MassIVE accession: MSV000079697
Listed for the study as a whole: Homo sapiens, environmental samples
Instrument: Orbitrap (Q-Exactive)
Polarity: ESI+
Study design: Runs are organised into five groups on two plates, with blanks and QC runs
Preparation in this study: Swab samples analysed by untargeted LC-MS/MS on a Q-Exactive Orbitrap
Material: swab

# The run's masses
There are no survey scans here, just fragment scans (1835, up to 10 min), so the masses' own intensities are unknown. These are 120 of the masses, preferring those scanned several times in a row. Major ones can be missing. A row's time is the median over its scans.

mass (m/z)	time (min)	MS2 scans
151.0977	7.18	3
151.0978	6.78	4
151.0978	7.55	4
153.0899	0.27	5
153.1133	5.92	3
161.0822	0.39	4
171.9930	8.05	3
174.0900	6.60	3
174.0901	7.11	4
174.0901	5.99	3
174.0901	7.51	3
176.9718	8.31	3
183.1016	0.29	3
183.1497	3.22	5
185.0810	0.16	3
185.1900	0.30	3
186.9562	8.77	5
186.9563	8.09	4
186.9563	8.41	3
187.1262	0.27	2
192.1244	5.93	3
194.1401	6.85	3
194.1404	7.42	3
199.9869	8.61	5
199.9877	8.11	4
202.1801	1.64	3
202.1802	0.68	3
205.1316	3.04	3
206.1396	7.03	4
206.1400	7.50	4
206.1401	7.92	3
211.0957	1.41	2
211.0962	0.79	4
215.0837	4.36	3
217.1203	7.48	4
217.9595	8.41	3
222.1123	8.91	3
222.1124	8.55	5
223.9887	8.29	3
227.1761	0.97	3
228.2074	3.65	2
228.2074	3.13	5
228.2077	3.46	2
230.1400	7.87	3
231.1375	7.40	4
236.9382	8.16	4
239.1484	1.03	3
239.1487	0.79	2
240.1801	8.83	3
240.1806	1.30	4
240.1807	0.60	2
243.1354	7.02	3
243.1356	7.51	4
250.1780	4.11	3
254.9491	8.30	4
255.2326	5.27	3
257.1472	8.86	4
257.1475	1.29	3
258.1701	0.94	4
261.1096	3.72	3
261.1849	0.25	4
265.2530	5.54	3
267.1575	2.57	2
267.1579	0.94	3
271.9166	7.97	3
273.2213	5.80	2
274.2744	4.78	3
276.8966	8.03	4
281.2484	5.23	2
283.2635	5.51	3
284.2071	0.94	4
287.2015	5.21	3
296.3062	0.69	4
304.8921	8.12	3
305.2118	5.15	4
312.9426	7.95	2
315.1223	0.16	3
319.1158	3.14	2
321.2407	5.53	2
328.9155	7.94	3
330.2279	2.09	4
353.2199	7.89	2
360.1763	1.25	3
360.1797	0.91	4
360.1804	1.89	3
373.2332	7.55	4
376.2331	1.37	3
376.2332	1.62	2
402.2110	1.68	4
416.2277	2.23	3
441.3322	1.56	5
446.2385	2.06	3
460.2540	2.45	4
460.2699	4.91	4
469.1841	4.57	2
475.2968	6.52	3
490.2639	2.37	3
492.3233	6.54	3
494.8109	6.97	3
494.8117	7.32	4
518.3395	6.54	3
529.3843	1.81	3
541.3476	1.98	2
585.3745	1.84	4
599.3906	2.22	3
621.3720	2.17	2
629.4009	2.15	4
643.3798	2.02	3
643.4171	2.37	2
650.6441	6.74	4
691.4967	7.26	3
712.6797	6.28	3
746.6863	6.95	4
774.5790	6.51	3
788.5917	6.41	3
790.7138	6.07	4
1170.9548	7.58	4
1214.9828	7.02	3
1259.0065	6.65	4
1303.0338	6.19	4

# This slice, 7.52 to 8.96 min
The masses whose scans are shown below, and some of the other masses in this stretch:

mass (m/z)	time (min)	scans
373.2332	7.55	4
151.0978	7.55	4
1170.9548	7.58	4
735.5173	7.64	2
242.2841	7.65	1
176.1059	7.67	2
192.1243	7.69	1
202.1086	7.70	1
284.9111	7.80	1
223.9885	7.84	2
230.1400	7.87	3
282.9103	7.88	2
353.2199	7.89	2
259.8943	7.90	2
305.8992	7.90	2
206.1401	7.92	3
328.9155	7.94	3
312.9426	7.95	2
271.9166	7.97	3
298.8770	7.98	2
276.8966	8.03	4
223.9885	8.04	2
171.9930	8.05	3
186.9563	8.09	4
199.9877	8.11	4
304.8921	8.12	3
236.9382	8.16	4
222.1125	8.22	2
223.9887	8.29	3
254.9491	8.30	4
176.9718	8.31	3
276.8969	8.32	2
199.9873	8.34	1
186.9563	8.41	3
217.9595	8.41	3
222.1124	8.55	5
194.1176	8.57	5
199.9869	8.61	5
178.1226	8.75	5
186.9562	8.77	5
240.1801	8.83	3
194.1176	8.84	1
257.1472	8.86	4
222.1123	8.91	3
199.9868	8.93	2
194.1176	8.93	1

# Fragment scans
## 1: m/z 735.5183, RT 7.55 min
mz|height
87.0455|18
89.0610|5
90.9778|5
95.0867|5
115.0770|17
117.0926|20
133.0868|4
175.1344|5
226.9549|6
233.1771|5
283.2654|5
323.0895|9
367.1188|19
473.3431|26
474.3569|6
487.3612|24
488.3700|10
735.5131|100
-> Small ions: 133.0868 C6H13O3+, 95.0867 C7H11+, 89.0610 C4H9O2+. Formula: undetermined. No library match.

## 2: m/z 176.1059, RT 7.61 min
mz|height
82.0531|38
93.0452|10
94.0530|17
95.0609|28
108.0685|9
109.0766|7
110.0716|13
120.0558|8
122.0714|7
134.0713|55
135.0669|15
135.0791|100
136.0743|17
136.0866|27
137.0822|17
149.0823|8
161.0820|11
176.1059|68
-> Small ions: 109.0766 C6H9N2+. Formula: undetermined. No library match.

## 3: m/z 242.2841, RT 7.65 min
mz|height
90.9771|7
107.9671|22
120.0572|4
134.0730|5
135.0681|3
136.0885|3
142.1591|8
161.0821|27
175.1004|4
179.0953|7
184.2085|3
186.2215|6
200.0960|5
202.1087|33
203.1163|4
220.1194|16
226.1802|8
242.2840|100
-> Ion formula probably C16H36N+.

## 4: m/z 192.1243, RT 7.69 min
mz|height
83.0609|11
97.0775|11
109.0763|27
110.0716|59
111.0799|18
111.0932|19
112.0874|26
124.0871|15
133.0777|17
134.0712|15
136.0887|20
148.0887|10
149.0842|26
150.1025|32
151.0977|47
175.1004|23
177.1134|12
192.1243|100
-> The ion is C9H14N5+.
Annotated peaks:
- 192.1243 C9H14N5+ (precursor)
- 151.0977 C7H11N4+ (loss of C2H3N)
- 150.1025 C8H12N3+ (loss of CH2N2)
- 134.0712 C7H8N3+ (loss of C2H6N2)
- 124.0871 C6H10N3+ (loss of C3H4N2)
- 112.0874 C5H10N3+ (loss of C4H4N2)
- 110.0716 C5H8N3+ (loss of C4H6N2)
- 109.0763 C6H9N2+ (loss of C3H5N3)
- 83.0609 C4H7N2+

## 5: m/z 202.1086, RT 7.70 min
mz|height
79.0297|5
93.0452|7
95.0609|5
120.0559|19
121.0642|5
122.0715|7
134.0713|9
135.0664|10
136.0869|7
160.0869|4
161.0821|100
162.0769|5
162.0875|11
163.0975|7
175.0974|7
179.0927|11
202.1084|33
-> The ion is C10H12N5+.
Annotated peaks:
- 202.1084 C10H12N5+ (precursor)
- 175.0974 C9H11N4+ (loss of HCN)
- 163.0975 C8H11N4+ (loss of C2HN)
- 162.0769 C7H8N5+ (loss of C3H4)
- 161.0821 C8H9N4+ (loss of C2H3N)
- 160.0869 C9H10N3+ (loss of CH2N2)
- 136.0869 C7H10N3+ (loss of C3H2N2)
- 135.0664 C6H7N4+ (loss of C4H5N)
- 134.0713 C7H8N3+ (loss of C3H4N2)
- 122.0715 C6H8N3+ (loss of C4H4N2)
- 120.0559 C6H6N3+ (loss of C4H6N2)
- 95.0609 C5H7N2+
- 93.0452 C5H5N2+
- 79.0297 C4H3N2+

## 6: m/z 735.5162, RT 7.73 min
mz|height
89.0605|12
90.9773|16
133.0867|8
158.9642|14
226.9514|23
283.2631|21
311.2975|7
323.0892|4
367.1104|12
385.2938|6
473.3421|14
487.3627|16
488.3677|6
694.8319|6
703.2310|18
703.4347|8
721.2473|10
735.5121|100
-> Small ions: 133.0867 C6H13O3+, 89.0605 C4H9O2+. Formula: undetermined. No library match.

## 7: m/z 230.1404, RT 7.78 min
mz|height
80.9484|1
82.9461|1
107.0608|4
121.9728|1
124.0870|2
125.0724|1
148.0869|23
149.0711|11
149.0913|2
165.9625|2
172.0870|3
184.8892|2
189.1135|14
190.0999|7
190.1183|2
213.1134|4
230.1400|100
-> The ion is C12H16N5+.
Annotated peaks:
- 230.1400 C12H16N5+ (precursor)
- 213.1134 C12H13N4+ (loss of NH3)
- 189.1135 C10H13N4+ (loss of C2H3N)
- 172.0870 C10H10N3+ (loss of C2H6N2)
- 149.0711 C6H7N5+•
- 148.0869 C8H10N3+ (loss of C4H6N2)
- 124.0870 C6H10N3+
- 107.0608 C6H7N2+

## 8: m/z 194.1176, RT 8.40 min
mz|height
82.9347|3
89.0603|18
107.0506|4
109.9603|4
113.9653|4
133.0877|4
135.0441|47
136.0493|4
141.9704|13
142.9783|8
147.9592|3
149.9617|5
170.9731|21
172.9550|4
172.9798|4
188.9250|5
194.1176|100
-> The ion is C11H16NO2+.
Annotated peaks:
- 194.1176 C11H16NO2+ (precursor)
- 135.0441 C8H7O2+ (loss of C3H9N)
- 107.0506 C7H7O+ (loss of C4H9NO)

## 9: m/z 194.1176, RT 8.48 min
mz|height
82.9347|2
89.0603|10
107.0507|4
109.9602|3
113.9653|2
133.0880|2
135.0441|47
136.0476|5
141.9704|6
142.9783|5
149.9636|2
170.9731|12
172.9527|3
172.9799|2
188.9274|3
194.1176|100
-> The ion is C11H16NO2+.
Annotated peaks:
- 194.1176 C11H16NO2+ (precursor)
- 135.0441 C8H7O2+ (loss of C3H9N)

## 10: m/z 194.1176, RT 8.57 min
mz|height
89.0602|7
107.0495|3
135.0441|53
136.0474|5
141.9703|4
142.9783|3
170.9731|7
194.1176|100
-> The ion is C11H16NO2+.
Annotated peaks:
- 194.1176 C11H16NO2+ (precursor)
- 135.0441 C8H7O2+ (loss of C3H9N)
- 107.0495 C7H7O+ (loss of C4H9NO)

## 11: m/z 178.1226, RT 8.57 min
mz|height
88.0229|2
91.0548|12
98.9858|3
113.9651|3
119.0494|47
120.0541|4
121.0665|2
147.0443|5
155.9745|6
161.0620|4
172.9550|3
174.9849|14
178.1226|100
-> The ion is C11H16NO+.
Annotated peaks:
- 178.1226 C11H16NO+ (precursor)
- 119.0494 C8H7O+ (loss of C3H9N)
- 91.0548 C7H7+ (loss of C4H9NO)

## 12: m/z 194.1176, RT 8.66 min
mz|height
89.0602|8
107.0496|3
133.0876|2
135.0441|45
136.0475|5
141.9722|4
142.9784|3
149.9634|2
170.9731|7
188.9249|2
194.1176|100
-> The ion is C11H16NO2+.
Annotated peaks:
- 194.1176 C11H16NO2+ (precursor)
- 135.0441 C8H7O2+ (loss of C3H9N)
- 107.0496 C7H7O+ (loss of C4H9NO)

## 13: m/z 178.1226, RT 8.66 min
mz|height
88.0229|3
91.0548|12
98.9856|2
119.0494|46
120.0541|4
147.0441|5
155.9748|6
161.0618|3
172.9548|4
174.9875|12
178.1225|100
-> The ion is C11H16NO+.
Annotated peaks:
- 178.1225 C11H16NO+ (precursor)
- 119.0494 C8H7O+ (loss of C3H9N)
- 91.0548 C7H7+ (loss of C4H9NO)

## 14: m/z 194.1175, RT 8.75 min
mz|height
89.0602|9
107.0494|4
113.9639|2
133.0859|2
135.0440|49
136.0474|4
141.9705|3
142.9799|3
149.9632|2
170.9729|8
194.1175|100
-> The ion is C11H16NO2+.
Annotated peaks:
- 194.1175 C11H16NO2+ (precursor)
- 135.0440 C8H7O2+ (loss of C3H9N)
- 107.0494 C7H7O+ (loss of C4H9NO)

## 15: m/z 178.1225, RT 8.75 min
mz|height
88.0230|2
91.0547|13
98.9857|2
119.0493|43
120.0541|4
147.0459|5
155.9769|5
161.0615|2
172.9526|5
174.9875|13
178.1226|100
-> The ion is C11H16NO+.
Annotated peaks:
- 178.1226 C11H16NO+ (precursor)
- 119.0493 C8H7O+ (loss of C3H9N)
- 91.0547 C7H7+ (loss of C4H9NO)

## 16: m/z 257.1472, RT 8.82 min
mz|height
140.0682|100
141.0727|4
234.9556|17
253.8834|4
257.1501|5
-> The ion is C10H22N2NaO4+. Likely class: Carboxylic acids and derivatives.
Annotated peaks:
- 257.1501 C10H22N2NaO4+ (precursor)
- 140.0682 C5H11NNaO2+

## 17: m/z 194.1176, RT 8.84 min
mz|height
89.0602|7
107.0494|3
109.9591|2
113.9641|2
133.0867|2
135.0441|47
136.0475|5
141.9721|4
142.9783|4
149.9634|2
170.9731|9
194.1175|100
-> The ion is C11H16NO2+.
Annotated peaks:
- 194.1175 C11H16NO2+ (precursor)
- 135.0441 C8H7O2+ (loss of C3H9N)
- 107.0494 C7H7O+ (loss of C4H9NO)

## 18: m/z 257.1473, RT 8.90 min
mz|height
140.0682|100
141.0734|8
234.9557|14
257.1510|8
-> The ion is C10H22N2NaO4+. Likely class: Carboxylic acids and derivatives.
Annotated peaks:
- 257.1510 C10H22N2NaO4+ (precursor)
- 140.0682 C5H11NNaO2+

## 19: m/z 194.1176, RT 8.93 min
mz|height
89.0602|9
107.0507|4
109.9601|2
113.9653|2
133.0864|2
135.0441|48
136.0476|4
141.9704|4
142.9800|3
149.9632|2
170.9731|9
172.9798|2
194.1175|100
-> The ion is C11H16NO2+.
Annotated peaks:
- 194.1175 C11H16NO2+ (precursor)
- 135.0441 C8H7O2+ (loss of C3H9N)

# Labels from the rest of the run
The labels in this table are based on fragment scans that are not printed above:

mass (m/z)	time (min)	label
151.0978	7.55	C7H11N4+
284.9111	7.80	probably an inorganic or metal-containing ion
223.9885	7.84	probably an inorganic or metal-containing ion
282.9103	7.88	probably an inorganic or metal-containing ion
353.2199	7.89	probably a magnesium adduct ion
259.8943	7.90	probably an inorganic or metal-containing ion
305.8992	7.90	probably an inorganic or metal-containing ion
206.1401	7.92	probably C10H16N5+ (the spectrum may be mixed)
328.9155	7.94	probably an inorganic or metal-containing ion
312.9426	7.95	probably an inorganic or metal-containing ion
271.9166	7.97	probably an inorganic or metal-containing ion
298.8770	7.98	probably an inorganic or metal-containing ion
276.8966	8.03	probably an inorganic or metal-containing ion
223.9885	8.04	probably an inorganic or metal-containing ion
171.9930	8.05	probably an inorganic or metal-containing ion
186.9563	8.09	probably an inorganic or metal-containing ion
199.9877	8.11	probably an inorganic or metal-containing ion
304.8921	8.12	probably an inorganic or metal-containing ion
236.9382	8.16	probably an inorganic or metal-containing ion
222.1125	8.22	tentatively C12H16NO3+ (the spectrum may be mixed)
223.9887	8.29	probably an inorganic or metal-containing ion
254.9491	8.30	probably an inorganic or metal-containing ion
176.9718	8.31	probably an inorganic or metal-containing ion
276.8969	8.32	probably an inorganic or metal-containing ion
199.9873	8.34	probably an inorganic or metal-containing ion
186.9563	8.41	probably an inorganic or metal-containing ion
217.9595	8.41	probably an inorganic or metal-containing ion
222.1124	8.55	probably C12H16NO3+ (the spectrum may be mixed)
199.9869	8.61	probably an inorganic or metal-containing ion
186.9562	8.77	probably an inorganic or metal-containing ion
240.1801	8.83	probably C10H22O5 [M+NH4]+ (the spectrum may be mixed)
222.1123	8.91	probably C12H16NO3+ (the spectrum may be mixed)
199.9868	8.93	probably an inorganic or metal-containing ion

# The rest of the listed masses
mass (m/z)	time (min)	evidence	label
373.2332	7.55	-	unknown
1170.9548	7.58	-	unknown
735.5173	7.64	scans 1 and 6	unknown
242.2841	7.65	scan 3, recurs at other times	tentatively C16H36N+ (perhaps background, or a peak's tail)
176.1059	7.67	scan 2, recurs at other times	unknown (perhaps background, or a peak's tail)
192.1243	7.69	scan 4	C9H14N5+
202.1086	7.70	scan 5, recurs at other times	C10H12N5+ (perhaps background, or a peak's tail)
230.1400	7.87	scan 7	C12H16N5+
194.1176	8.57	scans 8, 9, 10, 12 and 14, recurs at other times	C11H16NO2+ (perhaps background, or a peak's tail)
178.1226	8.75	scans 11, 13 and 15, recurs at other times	C11H16NO+ (perhaps background, or a peak's tail)
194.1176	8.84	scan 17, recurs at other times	C11H16NO2+ (perhaps background, or a peak's tail)
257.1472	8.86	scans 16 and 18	C10H22N2NaO4+
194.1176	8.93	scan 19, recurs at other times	C11H16NO2+ (perhaps background, or a peak's tail)